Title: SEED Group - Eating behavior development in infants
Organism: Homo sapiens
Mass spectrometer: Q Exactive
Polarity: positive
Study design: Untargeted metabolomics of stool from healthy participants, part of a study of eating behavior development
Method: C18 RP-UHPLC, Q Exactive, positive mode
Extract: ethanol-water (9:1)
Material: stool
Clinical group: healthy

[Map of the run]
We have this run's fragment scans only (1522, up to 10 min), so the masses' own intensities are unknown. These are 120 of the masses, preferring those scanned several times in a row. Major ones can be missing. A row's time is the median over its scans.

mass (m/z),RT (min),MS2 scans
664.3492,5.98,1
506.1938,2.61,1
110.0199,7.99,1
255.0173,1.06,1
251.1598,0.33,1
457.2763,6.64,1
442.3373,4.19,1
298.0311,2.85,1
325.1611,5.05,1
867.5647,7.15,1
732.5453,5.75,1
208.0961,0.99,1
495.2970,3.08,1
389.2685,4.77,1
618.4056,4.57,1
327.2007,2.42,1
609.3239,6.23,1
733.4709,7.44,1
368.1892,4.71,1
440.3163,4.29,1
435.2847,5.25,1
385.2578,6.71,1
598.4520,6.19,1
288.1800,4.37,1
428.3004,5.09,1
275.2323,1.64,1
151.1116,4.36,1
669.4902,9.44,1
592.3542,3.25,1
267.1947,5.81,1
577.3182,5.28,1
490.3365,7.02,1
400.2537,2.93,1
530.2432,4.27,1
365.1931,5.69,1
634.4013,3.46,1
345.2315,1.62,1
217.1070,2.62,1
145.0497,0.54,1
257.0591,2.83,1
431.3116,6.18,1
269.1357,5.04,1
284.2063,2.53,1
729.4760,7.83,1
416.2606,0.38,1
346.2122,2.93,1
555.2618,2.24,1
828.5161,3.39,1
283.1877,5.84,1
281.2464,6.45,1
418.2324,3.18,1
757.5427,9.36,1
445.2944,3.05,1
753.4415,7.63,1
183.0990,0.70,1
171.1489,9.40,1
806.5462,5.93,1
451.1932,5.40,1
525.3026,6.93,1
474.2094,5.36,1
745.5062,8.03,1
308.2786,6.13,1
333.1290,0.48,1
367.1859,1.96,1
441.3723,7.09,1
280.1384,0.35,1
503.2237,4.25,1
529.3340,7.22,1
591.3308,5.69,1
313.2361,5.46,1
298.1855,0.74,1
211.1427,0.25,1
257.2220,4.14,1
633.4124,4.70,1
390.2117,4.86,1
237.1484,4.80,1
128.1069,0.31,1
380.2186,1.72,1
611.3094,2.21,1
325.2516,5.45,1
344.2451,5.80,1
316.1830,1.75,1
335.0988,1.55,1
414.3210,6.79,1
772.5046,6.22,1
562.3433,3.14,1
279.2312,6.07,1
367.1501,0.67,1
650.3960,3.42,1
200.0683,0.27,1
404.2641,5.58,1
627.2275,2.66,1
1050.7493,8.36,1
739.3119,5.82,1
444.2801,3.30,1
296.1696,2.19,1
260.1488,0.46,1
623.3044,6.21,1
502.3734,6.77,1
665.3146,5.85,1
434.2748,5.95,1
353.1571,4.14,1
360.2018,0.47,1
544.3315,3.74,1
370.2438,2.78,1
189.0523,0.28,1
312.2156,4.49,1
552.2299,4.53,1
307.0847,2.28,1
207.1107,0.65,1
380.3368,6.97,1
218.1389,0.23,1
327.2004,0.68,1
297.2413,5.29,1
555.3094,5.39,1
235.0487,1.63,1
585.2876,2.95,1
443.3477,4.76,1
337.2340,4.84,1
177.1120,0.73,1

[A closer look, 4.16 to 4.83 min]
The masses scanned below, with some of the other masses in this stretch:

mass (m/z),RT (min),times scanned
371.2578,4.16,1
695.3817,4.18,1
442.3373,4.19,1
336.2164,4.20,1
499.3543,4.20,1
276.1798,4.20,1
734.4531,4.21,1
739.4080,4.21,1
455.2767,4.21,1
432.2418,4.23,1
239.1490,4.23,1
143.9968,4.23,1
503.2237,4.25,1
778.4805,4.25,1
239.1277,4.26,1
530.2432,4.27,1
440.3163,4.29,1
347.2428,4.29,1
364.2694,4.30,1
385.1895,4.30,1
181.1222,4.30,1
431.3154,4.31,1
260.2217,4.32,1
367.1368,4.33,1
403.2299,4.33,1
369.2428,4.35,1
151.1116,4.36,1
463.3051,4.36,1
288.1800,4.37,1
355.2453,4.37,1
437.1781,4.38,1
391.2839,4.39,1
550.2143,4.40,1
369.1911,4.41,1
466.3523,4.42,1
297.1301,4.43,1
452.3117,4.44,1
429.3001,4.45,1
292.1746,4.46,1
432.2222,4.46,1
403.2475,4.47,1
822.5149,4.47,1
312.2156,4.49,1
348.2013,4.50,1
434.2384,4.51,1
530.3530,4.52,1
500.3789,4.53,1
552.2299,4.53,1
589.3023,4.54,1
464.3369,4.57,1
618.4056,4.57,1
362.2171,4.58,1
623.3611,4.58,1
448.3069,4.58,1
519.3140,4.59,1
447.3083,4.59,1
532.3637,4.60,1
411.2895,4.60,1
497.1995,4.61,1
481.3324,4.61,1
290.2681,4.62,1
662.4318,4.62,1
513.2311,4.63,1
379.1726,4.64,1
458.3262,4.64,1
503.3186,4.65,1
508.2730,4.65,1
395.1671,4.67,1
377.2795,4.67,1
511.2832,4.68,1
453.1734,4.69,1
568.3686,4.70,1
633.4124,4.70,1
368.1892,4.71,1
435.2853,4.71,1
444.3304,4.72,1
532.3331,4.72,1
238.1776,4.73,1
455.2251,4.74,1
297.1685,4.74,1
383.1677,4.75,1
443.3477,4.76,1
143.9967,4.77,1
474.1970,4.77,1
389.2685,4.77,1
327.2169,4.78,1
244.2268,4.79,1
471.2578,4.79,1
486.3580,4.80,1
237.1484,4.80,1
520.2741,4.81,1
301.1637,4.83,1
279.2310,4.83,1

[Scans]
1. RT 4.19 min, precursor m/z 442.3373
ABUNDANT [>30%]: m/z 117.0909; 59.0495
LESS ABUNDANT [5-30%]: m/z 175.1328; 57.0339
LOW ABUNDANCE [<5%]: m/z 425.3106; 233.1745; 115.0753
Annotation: Peaks explained: 175.1328 C9H19O3+, 117.0909 C6H13O2+, 59.0495 C3H7O+, 57.0339 C3H5O+. [M+NH4]+ of C21H44O8, probably PPG (7), CC(O)COC(C)COC(C)COC(C)COC(C)COC(C)COC(C)CO. Likely class: Organooxygen compounds.
Possible structures for C21H44O8 [M+NH4]+ (probability): 0.86 PPG (7), CC(O)COC(C)COC(C)COC(C)COC(C)COC(C)COC(C)CO | 0.03 CC(O)COCC(C)OCC(C)OCC(C)OCC(C)OCC(C)OCC(C)O | 0.11 other

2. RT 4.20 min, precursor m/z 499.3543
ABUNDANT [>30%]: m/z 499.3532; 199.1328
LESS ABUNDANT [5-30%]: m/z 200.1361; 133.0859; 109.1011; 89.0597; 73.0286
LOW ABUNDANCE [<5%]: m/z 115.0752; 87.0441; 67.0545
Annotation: Tentative composition C30H47N2O4+. This scan alone may not settle the call.

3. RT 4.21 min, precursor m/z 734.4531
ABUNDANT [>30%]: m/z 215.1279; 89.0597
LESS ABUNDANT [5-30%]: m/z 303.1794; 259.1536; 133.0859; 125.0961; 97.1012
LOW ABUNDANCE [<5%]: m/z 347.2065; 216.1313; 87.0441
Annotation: Fragments: 259.1536 C13H23O5+, 215.1279 C11H19O4+, 89.0597 C4H9O2+. Ion C33H68NO16+, likely [M+NH4]+ of C33H64O16; structure open.

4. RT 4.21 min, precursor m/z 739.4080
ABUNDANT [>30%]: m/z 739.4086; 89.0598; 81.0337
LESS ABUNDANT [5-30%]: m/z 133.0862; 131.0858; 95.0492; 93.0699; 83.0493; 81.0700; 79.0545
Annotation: Comes out with scan 3, and together they fit one molecule, C33H64O16, as [M+NH4]+ there and [M+Na]+ here. The ion is then C33H64NaO16+.

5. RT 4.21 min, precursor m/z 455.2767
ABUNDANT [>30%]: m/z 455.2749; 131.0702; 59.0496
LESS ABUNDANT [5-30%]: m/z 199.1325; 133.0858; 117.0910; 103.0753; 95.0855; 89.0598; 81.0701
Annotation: Tentative composition C26H40NaO5+. Another ion of the same compound would help confirm this.

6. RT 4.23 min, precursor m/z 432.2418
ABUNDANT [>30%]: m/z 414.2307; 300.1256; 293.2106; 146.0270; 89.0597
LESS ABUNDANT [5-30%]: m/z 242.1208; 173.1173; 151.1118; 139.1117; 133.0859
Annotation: Mass differences fit H2O to 414.2307. Assigned ions: 414.2307 C21H36NO5S+, 300.1256 C14H22NO4S+, 293.2106 C18H29O3+, 242.1208 C12H20NO2S+, 146.0270 C5H8NO2S+, 139.1117 C9H15O+. Ion C21H38NO6S+, likely [M+H]+ of C21H37NO6S; structure open.

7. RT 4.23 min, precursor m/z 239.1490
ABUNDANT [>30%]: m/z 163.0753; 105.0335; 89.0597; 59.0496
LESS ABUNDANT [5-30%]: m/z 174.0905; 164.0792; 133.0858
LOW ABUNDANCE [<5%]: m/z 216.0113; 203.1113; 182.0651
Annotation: Fragments: 105.0335 C7H5O+, 59.0496 C3H7O+. [M+H]+ of C10H22O6; best candidate, uncertain: pentaethylene glycol, OCCOCCOCCOCCOCCO.
Possible structures for C10H22O6 [M+H]+ (probability): 0.52 pentaethylene glycol, OCCOCCOCCOCCOCCO | 0.48 other

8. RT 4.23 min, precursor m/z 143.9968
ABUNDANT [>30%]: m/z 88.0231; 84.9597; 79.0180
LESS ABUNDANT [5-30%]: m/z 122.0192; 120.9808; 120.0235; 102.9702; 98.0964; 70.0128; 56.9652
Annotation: Likely inorganic or metal-containing ion. This scan alone may not settle the call.

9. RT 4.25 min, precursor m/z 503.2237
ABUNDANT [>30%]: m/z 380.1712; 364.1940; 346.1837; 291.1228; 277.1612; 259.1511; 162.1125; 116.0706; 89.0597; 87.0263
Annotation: Small ions: 162.1125 C7H16NO3+, 116.0706 C5H10NO2+, 89.0597 C4H9O2+. Possible markers: 89.0597 (polyethylene glycol unit). Candidate ion formulas, none certain: C23H39N2O6S2+ 0.08.

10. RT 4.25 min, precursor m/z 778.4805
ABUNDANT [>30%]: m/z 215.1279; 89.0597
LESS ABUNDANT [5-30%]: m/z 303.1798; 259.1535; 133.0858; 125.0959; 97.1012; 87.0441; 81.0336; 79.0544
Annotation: Fragments: 303.1798 C15H27O6+, 259.1535 C13H23O5+, 215.1279 C11H19O4+, 125.0959 C8H13O+, 89.0597 C4H9O2+, 81.0336 C5H5O+. Ion C35H72NO17+, likely [M+NH4]+ of C35H68O17; structure open.
Possible structures for C35H68O17 [M+NH4]+ (probability): 0.22 O=C(O)CCCCCCCC(=O)OCCOCCOCCOCCOCCOCCOCCOCCOCCOCCOCCOCCOCCO (in silico) | 0.78 other

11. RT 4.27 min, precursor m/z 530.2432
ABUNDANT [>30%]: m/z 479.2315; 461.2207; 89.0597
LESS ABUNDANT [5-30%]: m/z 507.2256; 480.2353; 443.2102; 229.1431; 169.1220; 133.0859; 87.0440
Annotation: Tentative composition C22H36N5O10+. The call may need more than this one scan.

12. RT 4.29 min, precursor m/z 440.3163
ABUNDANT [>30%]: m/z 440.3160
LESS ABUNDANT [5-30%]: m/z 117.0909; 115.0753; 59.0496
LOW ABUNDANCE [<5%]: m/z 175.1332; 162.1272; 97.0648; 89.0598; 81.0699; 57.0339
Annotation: Fragments: 175.1332 C9H19O3+, 117.0909 C6H13O2+, 115.0753 C6H11O2+, 97.0648 C6H9O+, 59.0496 C3H7O+, 57.0339 C3H5O+. Tentative composition C28H42NO3+.

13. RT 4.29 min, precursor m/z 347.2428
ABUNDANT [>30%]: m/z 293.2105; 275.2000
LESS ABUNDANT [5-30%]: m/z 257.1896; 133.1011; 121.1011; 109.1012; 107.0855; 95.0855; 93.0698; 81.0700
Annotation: Mass differences fit 3 H2O to 293.2105. Assigned product ions: 293.2105 C18H29O3+, 275.2000 C18H27O2+. Ion C18H35O6+, likely [M+H]+ of C18H34O6; structure open. Likely class: Fatty Acyls.

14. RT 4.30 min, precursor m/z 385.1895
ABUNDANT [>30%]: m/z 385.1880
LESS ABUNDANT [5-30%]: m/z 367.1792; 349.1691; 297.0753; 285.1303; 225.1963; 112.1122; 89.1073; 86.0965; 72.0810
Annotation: Mass differences fit H2O to 367.1792, 2 H2O to 349.1691. Small ions: 112.1122 C7H14N+, 89.1073 C4H13N2+, 86.0965 C5H12N+, 72.0810 C4H10N+. Possible markers: 86.0965 (leucine or isoleucine immonium).

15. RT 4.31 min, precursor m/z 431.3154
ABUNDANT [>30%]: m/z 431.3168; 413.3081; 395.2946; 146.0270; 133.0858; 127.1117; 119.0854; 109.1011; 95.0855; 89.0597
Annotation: Mass differences fit 2 H2O to 395.2946. Fragments: 395.2946 C27H39O2+, 109.1011 C8H13+. Tentative composition C27H43O4+.

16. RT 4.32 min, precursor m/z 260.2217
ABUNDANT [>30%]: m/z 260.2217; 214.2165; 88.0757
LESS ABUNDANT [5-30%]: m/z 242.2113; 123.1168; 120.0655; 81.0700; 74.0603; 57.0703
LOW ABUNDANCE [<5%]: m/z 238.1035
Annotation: Mass differences fit H2O to 242.2113, CH2O2 to 214.2165. Fragments: 214.2165 C13H28NO+, 88.0757 C4H10NO+. Ion C14H30NO3+, likely [M+H]+ of C14H29NO3; structure open.
Possible structures for C14H29NO3 [M+H]+ (probability): 0.07 CCCCCCCCCCN(CCO)CC(=O)O (in silico) | 0.04 CCCCCCCCCCNC(C(=O)O)C(C)O | 0.89 other

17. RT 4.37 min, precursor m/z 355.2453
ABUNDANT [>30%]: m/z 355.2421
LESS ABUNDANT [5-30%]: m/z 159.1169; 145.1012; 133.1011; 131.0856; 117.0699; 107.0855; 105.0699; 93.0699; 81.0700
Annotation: Small ions: 159.1169 C12H15+, 117.0699 C9H9+, 107.0855 C8H11+, 93.0699 C7H9+, 81.0700 C6H9+.

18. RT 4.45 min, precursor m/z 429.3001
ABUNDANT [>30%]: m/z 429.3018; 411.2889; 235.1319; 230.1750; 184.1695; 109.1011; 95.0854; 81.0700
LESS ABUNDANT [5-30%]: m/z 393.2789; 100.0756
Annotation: Mass differences fit H2O to 411.2889, 2 H2O to 393.2789. Fragments: 411.2889 C27H39O3+, 235.1319 C14H19O3+, 109.1011 C8H13+, 95.0854 C7H11+. Tentative composition C27H41O4+.

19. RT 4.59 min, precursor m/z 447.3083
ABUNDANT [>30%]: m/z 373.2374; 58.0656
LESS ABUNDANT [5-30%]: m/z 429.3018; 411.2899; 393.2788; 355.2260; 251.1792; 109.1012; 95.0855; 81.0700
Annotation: Mass differences fit 3 H2O to 393.2788. Tentative composition C27H43O5+. This scan alone may not settle the call.

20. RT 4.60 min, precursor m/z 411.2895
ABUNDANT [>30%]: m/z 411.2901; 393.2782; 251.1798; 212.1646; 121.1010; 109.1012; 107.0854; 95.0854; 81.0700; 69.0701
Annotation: Mass differences fit H2O to 393.2782. Small ions: 121.1010 C9H13+, 109.1012 C8H13+, 107.0854 C8H11+, 95.0854 C7H11+, 81.0700 C6H9+.

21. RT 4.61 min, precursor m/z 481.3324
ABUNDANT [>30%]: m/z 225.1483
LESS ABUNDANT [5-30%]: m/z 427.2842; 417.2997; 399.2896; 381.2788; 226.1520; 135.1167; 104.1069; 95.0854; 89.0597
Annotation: Small ions: 135.1167 C10H15+, 104.1069 C5H14NO+, 95.0854 C7H11+, 89.0597 C4H9O2+. Possible markers: 104.1069 (choline), 89.0597 (polyethylene glycol unit).

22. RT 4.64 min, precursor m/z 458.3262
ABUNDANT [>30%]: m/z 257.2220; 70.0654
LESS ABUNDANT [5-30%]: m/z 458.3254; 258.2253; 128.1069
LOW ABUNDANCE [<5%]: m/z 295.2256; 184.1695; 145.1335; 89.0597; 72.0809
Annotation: Assigned ions: 184.1695 C11H22NO+, 128.1069 C7H14NO+, 70.0654 C4H8N+. Tentative composition C28H44NO4+.

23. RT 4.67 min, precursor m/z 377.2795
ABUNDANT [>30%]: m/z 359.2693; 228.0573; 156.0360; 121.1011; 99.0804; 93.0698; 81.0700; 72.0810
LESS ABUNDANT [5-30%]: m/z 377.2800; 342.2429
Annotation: Mass differences fit H2O to 359.2693, H2O + NH3 to 342.2429. Fragments: 359.2693 C22H35N2O2+, 121.1011 C9H13+, 72.0810 C4H10N+. Tentative composition C22H37N2O3+.
Possible structures for C22H36N2O3 [M+H]+ (probability): 0.15 CC(=NO)C1CCC2C3CCC4CC(=NO)CCC4(C)C3C(C)(O)CC12C | 0.85 other

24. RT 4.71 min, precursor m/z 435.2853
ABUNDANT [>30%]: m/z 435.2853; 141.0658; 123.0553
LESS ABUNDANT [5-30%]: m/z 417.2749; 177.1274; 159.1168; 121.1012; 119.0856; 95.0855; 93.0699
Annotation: Mass differences fit H2O to 417.2749. Assigned product ions: 177.1274 C12H17O+, 141.0658 C6H9N2O2+, 123.0553 C6H7N2O+. Tentative composition C24H39N2O5+.

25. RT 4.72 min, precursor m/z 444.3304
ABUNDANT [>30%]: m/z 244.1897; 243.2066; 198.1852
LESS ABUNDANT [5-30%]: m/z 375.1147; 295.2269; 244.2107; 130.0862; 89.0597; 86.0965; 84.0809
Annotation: Small ions: 130.0862 C6H12NO2+, 89.0597 C4H9O2+, 86.0965 C5H12N+, 84.0809 C5H10N+. Possible markers: 84.0809 (lysine or pipecolate immonium).

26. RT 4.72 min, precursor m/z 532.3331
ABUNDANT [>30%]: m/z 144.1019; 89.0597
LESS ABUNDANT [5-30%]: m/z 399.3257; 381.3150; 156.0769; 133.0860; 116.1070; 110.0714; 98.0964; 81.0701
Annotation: Small ions: 144.1019 C7H14NO2+, 98.0964 C6H12N+, 89.0597 C4H9O2+, 81.0701 C6H9+. Possible markers: 89.0597 (polyethylene glycol unit).

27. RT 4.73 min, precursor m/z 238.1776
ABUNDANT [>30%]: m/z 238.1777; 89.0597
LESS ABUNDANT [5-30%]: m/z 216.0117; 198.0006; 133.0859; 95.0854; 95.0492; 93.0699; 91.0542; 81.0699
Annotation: Small ions: 89.0597 C4H9O2+. Possible markers: 89.0597 (polyethylene glycol unit).

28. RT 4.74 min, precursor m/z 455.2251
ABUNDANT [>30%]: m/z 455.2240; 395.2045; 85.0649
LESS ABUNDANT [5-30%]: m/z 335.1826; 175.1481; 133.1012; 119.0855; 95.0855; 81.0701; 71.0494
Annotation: Mass differences fit C2H4O2 to 395.2045. Fragments: 95.0855 C7H11+, 85.0649 C5H9O+. Ion C21H36NaO9+, likely [M+Na]+ of C21H36O9; structure open.

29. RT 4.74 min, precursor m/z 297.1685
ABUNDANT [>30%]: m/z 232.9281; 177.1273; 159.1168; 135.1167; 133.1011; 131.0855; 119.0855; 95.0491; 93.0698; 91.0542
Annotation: Mass differences fit C6H10O5 to 135.1167. Tentative composition C16H25O5+. The call may need more than this one scan.

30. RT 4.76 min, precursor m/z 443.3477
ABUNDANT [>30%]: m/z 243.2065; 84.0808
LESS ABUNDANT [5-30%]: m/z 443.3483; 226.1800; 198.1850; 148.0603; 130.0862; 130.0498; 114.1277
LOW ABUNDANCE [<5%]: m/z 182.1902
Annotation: Fragments: 243.2065 C13H27N2O2+, 130.0862 C6H12NO2+, 84.0808 C5H10N+. Ion C24H47N2O5+, likely [M+H]+ of C24H46N2O5; structure open.
Possible structures for C24H46N2O5 [M+H]+ (probability): 0.08 NCCCCC(NC(=O)CCCCCCCCCCCCCCCCC(=O)O)C(=O)O (in silico) | 0.04 5-amino-2-(19-hydroxynonadecanoylamino)-5-oxopentanoic acid, NC(=O)CCC(NC(=O)CCCCCCCCCCCCCCCCCCO)C(=O)O | 0.88 other

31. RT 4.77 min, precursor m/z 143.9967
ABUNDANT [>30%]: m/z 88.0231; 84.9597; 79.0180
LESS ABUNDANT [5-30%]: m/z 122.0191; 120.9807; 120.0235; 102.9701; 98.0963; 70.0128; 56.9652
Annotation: Small ions: 79.0180 C5H3O+.

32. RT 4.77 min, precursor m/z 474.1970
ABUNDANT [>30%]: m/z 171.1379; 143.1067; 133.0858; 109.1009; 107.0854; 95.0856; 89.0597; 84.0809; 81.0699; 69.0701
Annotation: Candidate ion formulas, none certain: C21H32NO11+ 0.88. Assuming C21H32NO11+: peaks explained: 143.1067 C8H15O2+, 89.0597 C4H9O2+.

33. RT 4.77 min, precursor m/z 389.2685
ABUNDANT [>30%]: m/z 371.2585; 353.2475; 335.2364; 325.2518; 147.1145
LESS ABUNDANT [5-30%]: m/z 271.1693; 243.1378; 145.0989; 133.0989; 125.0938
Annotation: Mass differences fit H2O to 371.2585, 2 H2O to 353.2475, 3 H2O to 335.2364, CH2O2 + H2O to 325.2518. Ion formula C24H37O4+; adduct and structure open. This scan alone may not settle the call.

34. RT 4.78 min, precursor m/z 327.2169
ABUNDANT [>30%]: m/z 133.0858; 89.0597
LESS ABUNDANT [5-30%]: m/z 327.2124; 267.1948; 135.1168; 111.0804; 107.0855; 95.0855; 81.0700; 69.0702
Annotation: Tentative composition C18H31O5+. This scan alone may not settle the call.

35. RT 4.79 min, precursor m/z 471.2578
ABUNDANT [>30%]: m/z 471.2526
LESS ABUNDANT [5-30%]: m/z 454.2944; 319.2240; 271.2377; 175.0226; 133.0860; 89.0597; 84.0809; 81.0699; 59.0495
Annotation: Small ions: 89.0597 C4H9O2+, 84.0809 C5H10N+, 81.0699 C6H9+, 59.0495 C3H7O+. Possible markers: 89.0597 (polyethylene glycol unit), 84.0809 (lysine or pipecolate immonium).

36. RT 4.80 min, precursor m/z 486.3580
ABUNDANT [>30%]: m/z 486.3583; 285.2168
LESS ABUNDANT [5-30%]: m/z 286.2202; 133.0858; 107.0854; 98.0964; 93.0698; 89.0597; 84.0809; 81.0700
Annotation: Tentative composition C30H48NO4+. May be an in-source fragment.

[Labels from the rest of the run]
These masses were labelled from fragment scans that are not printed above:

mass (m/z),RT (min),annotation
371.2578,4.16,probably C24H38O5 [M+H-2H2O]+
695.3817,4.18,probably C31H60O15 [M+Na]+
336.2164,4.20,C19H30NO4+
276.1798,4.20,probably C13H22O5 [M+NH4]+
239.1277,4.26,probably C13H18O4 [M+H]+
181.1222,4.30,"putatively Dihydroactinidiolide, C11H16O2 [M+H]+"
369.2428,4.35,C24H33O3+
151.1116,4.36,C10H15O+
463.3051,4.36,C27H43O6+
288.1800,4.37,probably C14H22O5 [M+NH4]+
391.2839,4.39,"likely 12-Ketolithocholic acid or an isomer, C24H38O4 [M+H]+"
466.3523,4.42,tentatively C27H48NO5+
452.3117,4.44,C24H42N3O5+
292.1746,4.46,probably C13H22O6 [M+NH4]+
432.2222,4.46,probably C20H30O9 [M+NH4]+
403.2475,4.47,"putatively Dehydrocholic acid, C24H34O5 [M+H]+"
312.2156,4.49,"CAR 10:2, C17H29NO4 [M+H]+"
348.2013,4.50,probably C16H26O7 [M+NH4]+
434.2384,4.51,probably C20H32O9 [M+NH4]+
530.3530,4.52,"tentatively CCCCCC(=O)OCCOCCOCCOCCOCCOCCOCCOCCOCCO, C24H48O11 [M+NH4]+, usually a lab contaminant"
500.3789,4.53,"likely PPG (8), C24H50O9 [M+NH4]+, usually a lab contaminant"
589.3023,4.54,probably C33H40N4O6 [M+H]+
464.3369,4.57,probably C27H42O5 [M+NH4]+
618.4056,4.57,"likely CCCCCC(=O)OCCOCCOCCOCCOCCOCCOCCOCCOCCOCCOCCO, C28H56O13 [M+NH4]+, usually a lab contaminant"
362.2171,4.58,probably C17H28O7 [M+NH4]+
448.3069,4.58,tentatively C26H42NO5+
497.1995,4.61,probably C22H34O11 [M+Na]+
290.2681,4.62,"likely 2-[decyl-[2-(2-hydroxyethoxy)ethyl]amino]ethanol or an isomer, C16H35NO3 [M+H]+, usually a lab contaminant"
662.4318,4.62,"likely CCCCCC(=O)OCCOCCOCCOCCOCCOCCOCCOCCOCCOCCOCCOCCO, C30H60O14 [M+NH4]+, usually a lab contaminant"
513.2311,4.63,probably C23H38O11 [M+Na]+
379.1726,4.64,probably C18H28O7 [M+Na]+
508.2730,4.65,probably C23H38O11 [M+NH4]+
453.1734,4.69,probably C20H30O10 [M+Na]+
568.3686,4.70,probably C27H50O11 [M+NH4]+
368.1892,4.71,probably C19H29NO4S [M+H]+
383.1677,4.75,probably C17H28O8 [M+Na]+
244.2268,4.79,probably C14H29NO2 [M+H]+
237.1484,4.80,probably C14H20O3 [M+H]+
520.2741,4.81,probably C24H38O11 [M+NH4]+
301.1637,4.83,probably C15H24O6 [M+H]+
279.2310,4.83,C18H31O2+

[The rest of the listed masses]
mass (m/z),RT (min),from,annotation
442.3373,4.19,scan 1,"likely PPG (7), C21H44O8 [M+NH4]+, usually a lab contaminant"
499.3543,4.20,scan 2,tentatively C30H47N2O4+
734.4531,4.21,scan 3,"probably C33H64O16 [M+NH4]+, in a PEG-type series, so probably a contaminant"
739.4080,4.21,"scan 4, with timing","probably [M+Na]+ of the molecule that gives 734.4531 (C33H64O16), in a PEG-type series, so probably a contaminant"
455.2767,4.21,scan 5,tentatively C26H40NaO5+
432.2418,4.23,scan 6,probably C21H37NO6S [M+H]+
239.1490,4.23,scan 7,"tentatively pentaethylene glycol, C10H22O6 [M+H]+, usually a lab contaminant"
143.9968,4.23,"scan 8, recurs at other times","probably an inorganic or metal-containing ion (perhaps background, or a peak's tail)"
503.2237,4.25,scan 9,unknown
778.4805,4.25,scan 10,"probably C35H68O17 [M+NH4]+, in a PEG-type series, so probably a contaminant"
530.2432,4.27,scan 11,tentatively C22H36N5O10+
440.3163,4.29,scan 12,tentatively C28H42NO3+
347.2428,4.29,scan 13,probably C18H34O6 [M+H]+
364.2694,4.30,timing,probably [M+NH4]+ of the molecule that gives 347.2428 (C18H34O6)
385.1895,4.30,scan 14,unknown
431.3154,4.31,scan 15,tentatively C27H43O4+
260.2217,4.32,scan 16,probably C14H29NO3 [M+H]+
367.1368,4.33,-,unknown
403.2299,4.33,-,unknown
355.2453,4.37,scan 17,unknown
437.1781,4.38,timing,probably [M+Na]+ of the molecule that gives 432.2222 (C20H30O9)
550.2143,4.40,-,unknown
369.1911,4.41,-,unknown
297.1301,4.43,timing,probably [M+Na]+ of the molecule that gives 292.1746 (C13H22O6)
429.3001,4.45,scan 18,tentatively C27H41O4+
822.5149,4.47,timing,probably [2M+NH4]+ of the molecule that gives 403.2475 (putatively Dehydrocholic acid)
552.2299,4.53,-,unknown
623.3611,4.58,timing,"probably [M+Na]+ of the molecule that gives 618.4056 (likely CCCCCC(=O)OCCOCCOCCOCCOCCOCCOCCOCCOCCOCCOCCO), usually a lab contaminant"
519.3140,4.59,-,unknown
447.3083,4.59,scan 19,tentatively C27H43O5+
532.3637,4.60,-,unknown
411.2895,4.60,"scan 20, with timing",probably [M+H-2H2O]+ of the molecule that gives 464.3369 (C27H42O5)
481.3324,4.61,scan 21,unknown
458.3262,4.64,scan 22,tentatively C28H44NO4+
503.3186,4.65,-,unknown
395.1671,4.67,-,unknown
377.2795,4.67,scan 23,tentatively C22H37N2O3+
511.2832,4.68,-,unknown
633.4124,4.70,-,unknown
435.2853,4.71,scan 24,tentatively C24H39N2O5+
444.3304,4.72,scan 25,unknown
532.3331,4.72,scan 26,unknown
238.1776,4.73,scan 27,unknown
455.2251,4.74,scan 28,probably C21H36O9 [M+Na]+
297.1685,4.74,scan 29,tentatively C16H25O5+
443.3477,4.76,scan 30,probably C24H46N2O5 [M+H]+
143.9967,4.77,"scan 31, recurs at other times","unknown (perhaps background, or a peak's tail)"
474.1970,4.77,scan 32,unknown
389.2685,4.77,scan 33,probably C24H37O4+
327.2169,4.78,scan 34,tentatively C18H31O5+
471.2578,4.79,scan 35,unknown
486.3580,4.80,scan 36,tentatively C30H48NO4+

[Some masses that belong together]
- At 4.21 min, 2 masses probably come from one molecule, C33H64O16, in a PEG-type series, so probably a contaminant: 734.4531 [M+NH4]+ and 739.4080 [M+Na]+.
- At 4.29 min, 2 masses probably come from one molecule, C18H34O6: 347.2428 [M+H]+ and 364.2694 [M+NH4]+.
- At 4.46 min, 2 masses probably come from one molecule, C13H22O6: 292.1746 [M+NH4]+ and 297.1301 [M+Na]+.
- At 4.46 min, 2 masses probably come from one molecule, C20H30O9: 432.2222 [M+NH4]+ and 437.1781 [M+Na]+.
- At 4.47 min, 2 masses probably come from one molecule, putatively Dehydrocholic acid (C24H34O5): 403.2475 [M+H]+ and 822.5149 [2M+NH4]+.
- At 4.57 min, 2 masses probably come from one molecule, C27H42O5: 464.3369 [M+NH4]+ and 411.2895 [M+H-2H2O]+.
- At 4.57 min, 2 masses probably come from one molecule, likely CCCCCC(=O)OCCOCCOCCOCCOCCOCCOCCOCCOCCOCCOCCO (C28H56O13), usually a lab contaminant: 618.4056 [M+NH4]+ and 623.3611 [M+Na]+.